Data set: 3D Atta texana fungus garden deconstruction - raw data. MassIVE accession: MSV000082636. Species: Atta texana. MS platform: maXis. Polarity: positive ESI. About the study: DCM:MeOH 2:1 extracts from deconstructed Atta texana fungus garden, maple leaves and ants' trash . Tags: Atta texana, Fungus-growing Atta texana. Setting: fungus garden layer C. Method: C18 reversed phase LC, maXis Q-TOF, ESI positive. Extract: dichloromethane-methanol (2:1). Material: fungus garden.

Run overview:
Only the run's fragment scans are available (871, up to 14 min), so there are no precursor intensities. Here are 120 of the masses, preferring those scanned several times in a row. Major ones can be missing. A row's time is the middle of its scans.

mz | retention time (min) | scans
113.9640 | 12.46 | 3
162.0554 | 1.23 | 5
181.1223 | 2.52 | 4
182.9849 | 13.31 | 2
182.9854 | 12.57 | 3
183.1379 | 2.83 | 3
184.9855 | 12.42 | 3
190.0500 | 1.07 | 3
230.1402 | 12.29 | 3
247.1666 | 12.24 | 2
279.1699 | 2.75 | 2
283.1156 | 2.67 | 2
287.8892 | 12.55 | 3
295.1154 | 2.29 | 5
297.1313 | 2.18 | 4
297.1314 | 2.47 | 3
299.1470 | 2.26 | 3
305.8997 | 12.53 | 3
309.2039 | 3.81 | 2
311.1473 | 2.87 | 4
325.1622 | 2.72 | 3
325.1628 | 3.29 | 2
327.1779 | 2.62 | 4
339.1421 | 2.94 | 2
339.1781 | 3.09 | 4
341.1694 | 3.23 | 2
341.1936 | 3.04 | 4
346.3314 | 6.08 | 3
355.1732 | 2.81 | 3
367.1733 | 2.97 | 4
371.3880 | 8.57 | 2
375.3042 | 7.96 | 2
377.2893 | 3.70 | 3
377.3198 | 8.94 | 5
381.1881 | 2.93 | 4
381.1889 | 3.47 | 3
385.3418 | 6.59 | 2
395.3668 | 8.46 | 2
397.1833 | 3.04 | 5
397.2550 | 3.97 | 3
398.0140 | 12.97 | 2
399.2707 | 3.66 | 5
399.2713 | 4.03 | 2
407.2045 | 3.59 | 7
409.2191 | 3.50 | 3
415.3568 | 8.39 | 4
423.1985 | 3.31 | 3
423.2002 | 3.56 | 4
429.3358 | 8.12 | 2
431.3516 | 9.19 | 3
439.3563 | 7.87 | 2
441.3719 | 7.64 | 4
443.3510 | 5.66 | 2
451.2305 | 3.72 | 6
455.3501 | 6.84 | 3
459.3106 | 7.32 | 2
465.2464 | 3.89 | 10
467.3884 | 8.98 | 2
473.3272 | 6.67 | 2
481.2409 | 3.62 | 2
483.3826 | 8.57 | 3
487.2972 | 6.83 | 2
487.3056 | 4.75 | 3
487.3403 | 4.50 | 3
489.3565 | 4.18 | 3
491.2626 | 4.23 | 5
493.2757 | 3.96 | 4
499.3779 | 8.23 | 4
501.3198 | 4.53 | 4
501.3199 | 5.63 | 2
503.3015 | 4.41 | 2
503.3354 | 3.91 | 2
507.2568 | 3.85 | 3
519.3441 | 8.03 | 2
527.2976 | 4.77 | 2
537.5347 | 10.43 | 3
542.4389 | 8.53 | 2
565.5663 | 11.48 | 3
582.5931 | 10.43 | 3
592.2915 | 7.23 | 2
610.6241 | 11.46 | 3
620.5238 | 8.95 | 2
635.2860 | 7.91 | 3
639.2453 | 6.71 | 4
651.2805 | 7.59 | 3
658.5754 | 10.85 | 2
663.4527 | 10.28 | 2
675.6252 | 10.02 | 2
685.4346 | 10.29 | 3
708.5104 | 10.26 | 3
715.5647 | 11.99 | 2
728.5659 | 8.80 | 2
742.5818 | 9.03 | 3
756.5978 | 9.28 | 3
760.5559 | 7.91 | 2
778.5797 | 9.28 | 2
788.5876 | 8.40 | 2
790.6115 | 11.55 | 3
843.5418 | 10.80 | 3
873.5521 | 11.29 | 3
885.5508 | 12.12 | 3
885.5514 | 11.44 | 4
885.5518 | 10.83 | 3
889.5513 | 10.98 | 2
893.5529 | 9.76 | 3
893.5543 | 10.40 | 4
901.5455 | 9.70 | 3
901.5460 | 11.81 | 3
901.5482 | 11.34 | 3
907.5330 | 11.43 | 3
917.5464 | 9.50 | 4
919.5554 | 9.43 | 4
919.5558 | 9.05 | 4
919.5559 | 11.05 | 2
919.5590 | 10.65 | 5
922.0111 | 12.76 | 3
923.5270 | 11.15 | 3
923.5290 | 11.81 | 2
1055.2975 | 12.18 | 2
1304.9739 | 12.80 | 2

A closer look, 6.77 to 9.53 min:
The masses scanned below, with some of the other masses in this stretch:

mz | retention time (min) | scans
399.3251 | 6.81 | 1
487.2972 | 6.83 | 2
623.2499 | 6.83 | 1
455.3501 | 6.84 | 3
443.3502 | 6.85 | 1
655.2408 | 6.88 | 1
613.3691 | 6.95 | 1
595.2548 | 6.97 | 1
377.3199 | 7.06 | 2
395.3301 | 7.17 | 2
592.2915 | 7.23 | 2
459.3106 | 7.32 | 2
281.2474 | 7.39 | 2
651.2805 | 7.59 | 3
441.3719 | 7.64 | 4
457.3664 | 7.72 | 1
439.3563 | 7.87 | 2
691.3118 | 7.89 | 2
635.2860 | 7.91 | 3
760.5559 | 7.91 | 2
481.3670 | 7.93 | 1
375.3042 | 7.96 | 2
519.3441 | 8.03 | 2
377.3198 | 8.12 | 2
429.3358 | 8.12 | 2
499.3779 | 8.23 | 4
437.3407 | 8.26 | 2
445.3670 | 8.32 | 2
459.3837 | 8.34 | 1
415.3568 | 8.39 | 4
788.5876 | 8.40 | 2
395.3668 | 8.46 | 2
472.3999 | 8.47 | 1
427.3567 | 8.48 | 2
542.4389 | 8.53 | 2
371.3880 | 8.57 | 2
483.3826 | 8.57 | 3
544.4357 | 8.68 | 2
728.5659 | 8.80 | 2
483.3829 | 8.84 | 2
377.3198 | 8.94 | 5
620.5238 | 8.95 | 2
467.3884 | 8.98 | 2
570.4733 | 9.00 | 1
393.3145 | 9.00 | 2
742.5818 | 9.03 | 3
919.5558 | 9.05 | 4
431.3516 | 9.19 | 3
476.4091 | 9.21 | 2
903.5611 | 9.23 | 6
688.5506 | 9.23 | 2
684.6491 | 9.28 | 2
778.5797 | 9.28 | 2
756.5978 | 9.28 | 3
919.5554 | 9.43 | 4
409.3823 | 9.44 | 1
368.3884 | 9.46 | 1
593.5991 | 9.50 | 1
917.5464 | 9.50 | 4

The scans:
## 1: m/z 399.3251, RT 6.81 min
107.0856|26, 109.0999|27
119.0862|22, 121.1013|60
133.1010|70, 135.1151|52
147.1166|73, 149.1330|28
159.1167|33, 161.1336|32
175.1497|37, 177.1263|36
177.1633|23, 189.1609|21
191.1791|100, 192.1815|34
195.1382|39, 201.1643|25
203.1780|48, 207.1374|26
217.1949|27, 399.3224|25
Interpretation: Tentative composition C27H43O2+. This scan alone may not settle the call. (p = 0.80).
Assigned peaks: 107.0856 = C8H11+; 119.0862 = C9H11+; 121.1013 = C9H13+; 133.1010 = C10H13+; 147.1166 = C11H15+; 149.1330 = C11H17+; 159.1167 = C12H15+; 177.1263 = C12H17O+; 177.1633 = C13H21+; 191.1791 = C14H23+; 195.1382 = C12H19O2+; 201.1643 = C15H21+; 207.1374 = C13H19O2+; 217.1949 = C16H25+; 399.3224 = precursor

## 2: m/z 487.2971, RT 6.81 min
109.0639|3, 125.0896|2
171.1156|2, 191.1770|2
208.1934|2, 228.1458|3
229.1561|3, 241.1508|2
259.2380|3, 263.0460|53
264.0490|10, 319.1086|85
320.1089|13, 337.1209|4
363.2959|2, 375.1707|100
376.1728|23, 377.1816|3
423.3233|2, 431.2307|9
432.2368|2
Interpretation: Tentatively CC(C)(C)c1cc2c(c(C(C)(C)C)c1)OP(=O)(O)Oc1c(cc(C(C)(C)C)cc1C(C)(C)C)C2 (C29H43O4P, [M+H]+). (p = 0.56).
Assigned peaks: 263.0460 = C13H12O4P+; 319.1086 = C17H20O4P+; 375.1707 = C21H28O4P+
Candidates for C29H43O4P [M+H]+, with the chance of each: CC(C)(C)c1cc2c(c(C(C)(C)C)c1)OP(=O)(O)Oc1c(cc(C(C)(C)C)cc1C(C)(C)C)C2 0.56; other 0.44

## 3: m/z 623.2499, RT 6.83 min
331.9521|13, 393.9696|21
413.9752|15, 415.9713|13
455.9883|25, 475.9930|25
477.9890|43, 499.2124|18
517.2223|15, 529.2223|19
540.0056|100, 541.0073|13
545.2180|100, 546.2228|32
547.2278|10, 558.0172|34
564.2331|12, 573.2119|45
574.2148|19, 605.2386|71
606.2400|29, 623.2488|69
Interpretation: Ion C35H35N4O7+, likely [M+H]+ of C35H34N4O7; structure open.

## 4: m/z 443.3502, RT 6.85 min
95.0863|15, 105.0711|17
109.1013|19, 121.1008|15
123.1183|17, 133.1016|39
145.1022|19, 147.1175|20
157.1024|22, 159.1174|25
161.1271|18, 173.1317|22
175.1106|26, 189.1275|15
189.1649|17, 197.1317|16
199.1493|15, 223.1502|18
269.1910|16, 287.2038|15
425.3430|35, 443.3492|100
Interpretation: Tentative composition C29H47O3+. This scan alone may not settle the call. (p = 0.75).
Assigned peaks: 95.0863 = C7H11+; 109.1013 = C8H13+; 121.1008 = C9H13+; 133.1016 = C10H13+; 147.1175 = C11H15+; 159.1174 = C12H15+; 173.1317 = C13H17+; 175.1106 = C12H15O+; 189.1275 = C13H17O+; 197.1317 = C15H17+; 269.1910 = C19H25O+; 425.3430 = C29H45O2+ loss of H2O; 443.3492 = precursor

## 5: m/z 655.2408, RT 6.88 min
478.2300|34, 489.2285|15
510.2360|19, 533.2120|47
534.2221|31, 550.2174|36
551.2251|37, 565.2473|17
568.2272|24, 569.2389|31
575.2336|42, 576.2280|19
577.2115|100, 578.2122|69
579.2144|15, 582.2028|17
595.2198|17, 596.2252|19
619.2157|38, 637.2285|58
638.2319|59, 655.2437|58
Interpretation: Neutral losses: H2O to 637.2285, C2H4O2 to 595.2198, C3H2O3 to 569.2389. Formula: undetermined. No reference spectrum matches.

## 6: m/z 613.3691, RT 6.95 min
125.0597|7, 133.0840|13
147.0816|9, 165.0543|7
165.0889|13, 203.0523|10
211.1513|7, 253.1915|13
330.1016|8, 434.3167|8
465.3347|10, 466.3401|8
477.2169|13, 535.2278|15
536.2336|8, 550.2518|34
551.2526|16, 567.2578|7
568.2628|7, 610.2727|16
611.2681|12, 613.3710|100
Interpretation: Fragments with one fitting formula: 125.0597 C7H9O2+. Formula: undetermined. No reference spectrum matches.

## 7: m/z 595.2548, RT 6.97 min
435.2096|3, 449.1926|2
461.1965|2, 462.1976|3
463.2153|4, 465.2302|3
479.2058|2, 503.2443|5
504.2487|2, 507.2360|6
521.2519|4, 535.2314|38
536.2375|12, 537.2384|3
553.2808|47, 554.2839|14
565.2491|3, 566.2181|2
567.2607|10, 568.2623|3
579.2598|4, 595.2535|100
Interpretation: Ion C34H35N4O6+, likely [M+H]+ of C34H34N4O6; structure open.

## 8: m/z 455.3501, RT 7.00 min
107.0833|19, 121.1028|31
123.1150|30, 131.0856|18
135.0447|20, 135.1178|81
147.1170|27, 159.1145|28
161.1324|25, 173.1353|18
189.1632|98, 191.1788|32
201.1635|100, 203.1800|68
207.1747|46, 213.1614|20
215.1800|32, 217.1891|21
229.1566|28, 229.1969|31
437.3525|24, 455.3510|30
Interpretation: The ion is C30H47O3+. (p = 0.99).
Assigned peaks: 131.0856 = C10H11+; 135.0447 = C8H7O2+; 147.1170 = C11H15+; 161.1324 = C12H17+; 189.1632 = C14H21+; 191.1788 = C14H23+; 201.1635 = C15H21+; 203.1800 = C15H23+; 207.1747 = C14H23O+; 215.1800 = C16H23+; 455.3510 = precursor

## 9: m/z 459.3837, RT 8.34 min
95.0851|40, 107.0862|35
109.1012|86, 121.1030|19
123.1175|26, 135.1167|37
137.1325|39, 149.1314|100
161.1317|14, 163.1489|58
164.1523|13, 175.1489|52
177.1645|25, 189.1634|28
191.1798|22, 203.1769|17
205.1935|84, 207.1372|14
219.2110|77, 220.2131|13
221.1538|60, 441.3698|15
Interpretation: Ion C30H51O3+, likely [M+H]+ of C30H50O3; structure open. (p = 0.90).
Assigned peaks: 95.0851 = C7H11+; 107.0862 = C8H11+; 109.1012 = C8H13+; 123.1175 = C9H15+; 135.1167 = C10H15+; 137.1325 = C10H17+; 149.1314 = C11H17+; 161.1317 = C12H17+; 163.1489 = C12H19+; 175.1489 = C13H19+; 177.1645 = C13H21+; 189.1634 = C14H21+; 191.1798 = C14H23+; 207.1372 = C13H19O2+; 219.2110 = C16H27+; 221.1538 = C14H21O2+

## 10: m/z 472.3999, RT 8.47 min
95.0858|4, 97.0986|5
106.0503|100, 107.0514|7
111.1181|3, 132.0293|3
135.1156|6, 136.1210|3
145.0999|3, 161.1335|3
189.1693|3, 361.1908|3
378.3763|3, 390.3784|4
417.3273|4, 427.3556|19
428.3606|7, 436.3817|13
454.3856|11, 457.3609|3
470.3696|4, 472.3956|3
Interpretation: The ion is C27H54NO5+. (p = 0.98).
Assigned peaks: 95.0858 = C7H11+; 106.0503 = C3H8NO3+; 472.3956 = precursor

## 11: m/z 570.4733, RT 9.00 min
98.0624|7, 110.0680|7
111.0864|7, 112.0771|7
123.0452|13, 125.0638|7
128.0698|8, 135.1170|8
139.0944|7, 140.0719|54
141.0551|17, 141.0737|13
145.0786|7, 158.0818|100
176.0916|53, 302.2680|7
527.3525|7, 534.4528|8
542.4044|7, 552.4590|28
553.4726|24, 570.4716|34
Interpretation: Tentative composition C33H64NO6+. (p = 0.60).
Assigned peaks: 128.0698 = C6H10NO2+; 135.1170 = C10H15+; 141.0551 = C7H9O3+; 158.0818 = C7H12NO3+; 176.0916 = C7H14NO4+; 302.2680 = C17H36NO3+; 534.4528 = C33H60NO4+ loss of 2 H2O; 552.4590 = C33H62NO5+ loss of H2O; 570.4716 = precursor

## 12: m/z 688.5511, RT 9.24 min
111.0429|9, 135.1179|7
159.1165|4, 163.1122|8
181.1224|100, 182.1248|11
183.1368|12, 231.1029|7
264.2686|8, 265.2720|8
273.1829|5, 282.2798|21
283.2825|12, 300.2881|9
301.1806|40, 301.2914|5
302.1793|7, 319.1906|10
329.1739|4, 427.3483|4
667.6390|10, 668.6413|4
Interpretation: Tentative composition C42H74NO6+. This scan alone may not settle the call. (p = 0.80).
Assigned peaks: 163.1122 = C11H15O+; 181.1224 = C11H17O2+; 183.1368 = C11H19O2+; 264.2686 = C18H34N+; 282.2798 = C18H36NO+; 300.2881 = C18H38NO2+; 301.1806 = C19H25O3+; 319.1906 = C19H27O4+

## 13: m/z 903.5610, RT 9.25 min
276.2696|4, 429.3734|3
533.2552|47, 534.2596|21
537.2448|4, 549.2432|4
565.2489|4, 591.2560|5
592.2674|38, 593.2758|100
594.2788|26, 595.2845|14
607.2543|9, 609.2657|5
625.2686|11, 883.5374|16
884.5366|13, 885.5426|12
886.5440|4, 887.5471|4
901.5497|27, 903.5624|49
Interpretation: Tentative composition C55H75N4O7+. (p = 0.63).
Assigned peaks: 592.2674 = C37H38NO6+; 593.2758 = C35H37N4O5+; 607.2543 = C35H35N4O6+; 903.5624 = precursor

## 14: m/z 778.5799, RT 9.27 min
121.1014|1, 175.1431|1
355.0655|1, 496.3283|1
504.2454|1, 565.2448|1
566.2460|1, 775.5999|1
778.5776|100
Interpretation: Tentative composition C43H81NNaO9+. This scan alone may not settle the call.

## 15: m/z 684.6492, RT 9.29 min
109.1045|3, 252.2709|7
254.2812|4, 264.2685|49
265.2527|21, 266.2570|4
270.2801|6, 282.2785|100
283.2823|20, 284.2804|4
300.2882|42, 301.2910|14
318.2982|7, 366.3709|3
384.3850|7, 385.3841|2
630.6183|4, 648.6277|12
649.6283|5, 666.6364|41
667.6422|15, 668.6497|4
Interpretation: Tentatively the lipid Cer 42:0;O4 (C42H85NO5, [M+H]+). (p = 0.53).
Assigned peaks: 264.2685 = C18H34N+; 265.2527 = C18H33O+; 270.2801 = C17H36NO+; 282.2785 = C18H36NO+; 300.2882 = C18H38NO2+; 384.3850 = C24H50NO2+; 630.6183 = C42H80NO2+ loss of 3 H2O; 648.6277 = C42H82NO3+ loss of 2 H2O; 666.6364 = C42H84NO4+ loss of H2O

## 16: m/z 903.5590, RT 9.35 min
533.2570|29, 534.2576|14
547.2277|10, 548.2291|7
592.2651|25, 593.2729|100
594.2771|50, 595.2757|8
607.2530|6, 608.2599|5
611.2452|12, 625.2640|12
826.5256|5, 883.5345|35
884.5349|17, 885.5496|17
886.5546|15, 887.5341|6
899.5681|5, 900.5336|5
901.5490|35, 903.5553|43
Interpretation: Ion C55H75N4O7+, likely [M+H]+ of C55H74N4O7; structure open. (p = 0.93). Likely class: Tetrapyrroles and derivatives.
Assigned peaks: 533.2570 = C33H33N4O3+; 592.2651 = C35H36N4O5+•; 593.2729 = C35H37N4O5+; 607.2530 = C35H35N4O6+; 625.2640 = C35H37N4O7+; 885.5496 = C55H73N4O6+ loss of H2O; 887.5341 = C54H71N4O7+ loss of CH4

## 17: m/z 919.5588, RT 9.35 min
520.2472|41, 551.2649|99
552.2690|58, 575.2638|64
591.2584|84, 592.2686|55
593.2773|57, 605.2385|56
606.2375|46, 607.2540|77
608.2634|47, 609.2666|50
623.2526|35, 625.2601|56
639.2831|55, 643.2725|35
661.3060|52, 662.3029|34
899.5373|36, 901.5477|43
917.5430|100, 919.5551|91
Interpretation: Ion C55H75N4O8+, likely [M+H]+ of C55H74N4O8; structure open. This scan alone may not settle the call. (p = 0.72).
Assigned peaks: 520.2472 = C34H34NO4+; 552.2690 = C30H38N3O7+; 591.2584 = C35H35N4O5+; 592.2686 = C37H38NO6+; 593.2773 = C35H37N4O5+; 605.2385 = C35H33N4O6+; 606.2375 = C36H34N2O7+•; 607.2540 = C35H35N4O6+; 608.2634 = C37H38NO7+; 623.2526 = C35H35N4O7+; 639.2831 = C36H39N4O7+; 643.2725 = C35H39N4O8+; 661.3060 = C41H43NO7+•; 901.5477 = C55H73N4O7+ loss of H2O; 919.5551 = precursor

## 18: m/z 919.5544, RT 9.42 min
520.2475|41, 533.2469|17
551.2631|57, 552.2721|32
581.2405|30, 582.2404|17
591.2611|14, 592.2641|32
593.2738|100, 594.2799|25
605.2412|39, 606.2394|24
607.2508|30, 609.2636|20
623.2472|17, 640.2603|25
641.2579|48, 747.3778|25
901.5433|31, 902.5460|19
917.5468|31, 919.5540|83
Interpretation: Ion C55H75N4O8+, likely [M+H]+ of C55H74N4O8; structure open. This scan alone may not settle the call. (p = 0.72).
Assigned peaks: 520.2475 = C34H34NO4+; 581.2405 = C33H33N4O6+; 591.2611 = C35H35N4O5+; 592.2641 = C32H38N3O8+; 593.2738 = C35H37N4O5+; 605.2412 = C35H33N4O6+; 623.2472 = C35H35N4O7+; 641.2579 = C35H37N4O8+; 747.3778 = C44H51N4O7+; 901.5433 = C55H73N4O7+ loss of H2O

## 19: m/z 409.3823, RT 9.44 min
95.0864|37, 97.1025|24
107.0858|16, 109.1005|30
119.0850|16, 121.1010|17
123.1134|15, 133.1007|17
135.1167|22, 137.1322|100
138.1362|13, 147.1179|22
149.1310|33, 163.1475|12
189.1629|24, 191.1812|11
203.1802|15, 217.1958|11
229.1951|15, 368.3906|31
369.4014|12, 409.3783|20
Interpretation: The ion is C30H49+. (p = 0.96).
Assigned peaks: 95.0864 = C7H11+; 107.0858 = C8H11+; 109.1005 = C8H13+; 119.0850 = C9H11+; 121.1010 = C9H13+; 133.1007 = C10H13+; 135.1167 = C10H15+; 137.1322 = C10H17+; 163.1475 = C12H19+; 189.1629 = C14H21+; 203.1802 = C15H23+; 217.1958 = C16H25+; 229.1951 = C17H25+; 409.3783 = precursor

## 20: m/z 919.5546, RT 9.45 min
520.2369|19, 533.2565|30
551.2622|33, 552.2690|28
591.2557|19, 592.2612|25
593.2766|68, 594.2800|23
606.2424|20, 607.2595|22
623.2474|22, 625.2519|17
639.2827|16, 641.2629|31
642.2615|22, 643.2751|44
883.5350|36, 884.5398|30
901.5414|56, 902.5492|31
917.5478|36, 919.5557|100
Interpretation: Ion C55H75N4O8+, likely [M+H]+ of C55H74N4O8; structure open. (p = 0.75).
Assigned peaks: 520.2369 = C33H32N2O4+•; 533.2565 = C33H33N4O3+; 552.2690 = C30H38N3O7+; 591.2557 = C32H37N3O8+•; 593.2766 = C35H37N4O5+; 623.2474 = C35H35N4O7+; 625.2519 = C36H37N2O8+; 639.2827 = C36H39N4O7+; 641.2629 = C35H37N4O8+; 643.2751 = C35H39N4O8+; 883.5350 = C55H71N4O6+ loss of 2 H2O; 884.5398 = C55H72N4O6+•; 919.5557 = precursor

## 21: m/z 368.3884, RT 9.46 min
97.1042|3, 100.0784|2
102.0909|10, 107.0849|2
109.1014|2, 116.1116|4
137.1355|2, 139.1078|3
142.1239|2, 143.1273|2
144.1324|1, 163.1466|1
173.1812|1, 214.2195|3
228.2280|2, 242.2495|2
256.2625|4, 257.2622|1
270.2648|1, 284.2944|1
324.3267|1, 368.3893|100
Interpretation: Tentative composition C24H50NO+.

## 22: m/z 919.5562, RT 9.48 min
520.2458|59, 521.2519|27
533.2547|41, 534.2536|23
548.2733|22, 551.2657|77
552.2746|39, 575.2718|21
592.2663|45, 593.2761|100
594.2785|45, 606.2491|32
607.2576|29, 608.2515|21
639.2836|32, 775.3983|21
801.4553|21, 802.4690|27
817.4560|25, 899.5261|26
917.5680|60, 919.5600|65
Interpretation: Ion C55H75N4O8+, likely [M+H]+ of C55H74N4O8; structure open. This scan alone may not settle the call. (p = 0.72).
Assigned peaks: 534.2536 = C34H34N2O4+•; 548.2733 = C31H38N3O6+; 552.2746 = C35H38NO5+; 575.2718 = C33H39N2O7+; 593.2761 = C35H37N4O5+; 606.2491 = C37H36NO7+; 607.2576 = C35H35N4O6+; 608.2515 = C36H36N2O7+•; 639.2836 = C36H39N4O7+; 775.3983 = C47H55N2O8+; 801.4553 = C49H61N4O6+; 802.4690 = C51H64NO7+; 817.4560 = C49H61N4O7+; 919.5600 = precursor

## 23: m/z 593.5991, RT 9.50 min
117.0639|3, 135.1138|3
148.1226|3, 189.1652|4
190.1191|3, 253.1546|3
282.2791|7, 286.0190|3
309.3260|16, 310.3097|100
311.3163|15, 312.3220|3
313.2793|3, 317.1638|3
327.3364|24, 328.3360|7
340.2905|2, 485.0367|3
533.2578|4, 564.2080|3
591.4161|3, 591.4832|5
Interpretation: Tentative composition C38H77N2O2+. The call may need more than this one scan. (p = 0.69).
Assigned peaks: 282.2791 = C18H36NO+; 309.3260 = C20H41N2+; 310.3097 = C20H40NO+; 327.3364 = C20H43N2O+
Candidates for C38H76N2O2 [M+H]+, with the chance of each: CCCCCCCCCCCCCCCCCC(=O)NCCNC(=O)CCCCCCCCCCCCCCCCC 0.45; N-(2-aminoethyl)-N-octadecanoyloctadecanamide, CCCCCCCCCCCCCCCCCC(=O)N(CCN)C(=O)CCCCCCCCCCCCCCCCC 0.03; other 0.52

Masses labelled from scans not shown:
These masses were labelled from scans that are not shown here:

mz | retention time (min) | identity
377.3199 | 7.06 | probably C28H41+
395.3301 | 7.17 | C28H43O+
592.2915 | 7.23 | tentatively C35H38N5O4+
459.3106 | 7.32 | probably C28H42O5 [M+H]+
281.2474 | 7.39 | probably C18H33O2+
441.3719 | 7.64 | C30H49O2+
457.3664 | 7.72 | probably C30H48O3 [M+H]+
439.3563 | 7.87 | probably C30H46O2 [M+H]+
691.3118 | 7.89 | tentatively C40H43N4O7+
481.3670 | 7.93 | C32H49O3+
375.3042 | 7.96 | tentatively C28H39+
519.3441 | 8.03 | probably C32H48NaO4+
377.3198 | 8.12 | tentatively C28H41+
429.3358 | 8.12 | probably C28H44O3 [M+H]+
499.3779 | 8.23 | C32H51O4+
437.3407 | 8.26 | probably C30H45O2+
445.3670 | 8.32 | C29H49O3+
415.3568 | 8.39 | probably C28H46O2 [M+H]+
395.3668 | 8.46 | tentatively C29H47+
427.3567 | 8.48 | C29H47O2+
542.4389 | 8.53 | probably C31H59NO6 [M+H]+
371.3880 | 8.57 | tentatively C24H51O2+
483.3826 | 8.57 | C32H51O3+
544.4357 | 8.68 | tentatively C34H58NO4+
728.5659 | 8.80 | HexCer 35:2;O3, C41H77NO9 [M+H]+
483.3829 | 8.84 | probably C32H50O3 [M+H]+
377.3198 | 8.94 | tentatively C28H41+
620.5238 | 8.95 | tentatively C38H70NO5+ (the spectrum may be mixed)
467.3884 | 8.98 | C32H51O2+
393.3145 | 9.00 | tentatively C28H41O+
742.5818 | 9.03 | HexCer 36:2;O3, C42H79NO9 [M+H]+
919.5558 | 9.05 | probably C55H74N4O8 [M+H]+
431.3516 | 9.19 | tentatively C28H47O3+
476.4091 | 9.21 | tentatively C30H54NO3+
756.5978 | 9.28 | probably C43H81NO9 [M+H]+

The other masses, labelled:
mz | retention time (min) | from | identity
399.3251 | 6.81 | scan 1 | tentatively C27H43O2+
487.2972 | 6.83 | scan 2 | tentatively CC(C)(C)c1cc2c(c(C(C)(C)C)c1)OP(=O)(O)Oc1c(cc(C(C)(C)C)cc1C(C)(C)C)C2, C29H43O4P [M+H]+, usually a lab contaminant
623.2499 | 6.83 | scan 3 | probably C35H34N4O7 [M+H]+
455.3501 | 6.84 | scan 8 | C30H47O3+
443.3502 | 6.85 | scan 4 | tentatively C29H47O3+
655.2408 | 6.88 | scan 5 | unknown
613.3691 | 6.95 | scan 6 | unknown
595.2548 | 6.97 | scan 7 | probably C34H34N4O6 [M+H]+
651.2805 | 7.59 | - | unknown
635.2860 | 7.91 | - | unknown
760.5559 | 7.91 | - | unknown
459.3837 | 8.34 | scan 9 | probably C30H50O3 [M+H]+
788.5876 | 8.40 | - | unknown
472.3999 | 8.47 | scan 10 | C27H54NO5+
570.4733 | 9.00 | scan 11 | tentatively C33H64NO6+
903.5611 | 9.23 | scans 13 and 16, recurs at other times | probably C55H74N4O7 [M+H]+ (perhaps background, or a peak's tail)
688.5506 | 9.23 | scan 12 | tentatively C42H74NO6+
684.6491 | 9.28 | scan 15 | tentatively Cer 42:0;O4, C42H85NO5 [M+H]+
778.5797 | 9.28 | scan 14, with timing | probably [M+Na]+ of the molecule that gives 756.5978 (C43H81NO9)
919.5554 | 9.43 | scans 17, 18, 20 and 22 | probably C55H74N4O8 [M+H]+
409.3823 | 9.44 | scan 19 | C30H49+
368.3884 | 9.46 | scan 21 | tentatively C24H50NO+
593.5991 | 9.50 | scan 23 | tentatively C38H77N2O2+
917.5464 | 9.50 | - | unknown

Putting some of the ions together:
- At 9.28 min, 2 masses probably come from one molecule, C43H81NO9: 756.5978 [M+H]+ and 778.5797 [M+Na]+.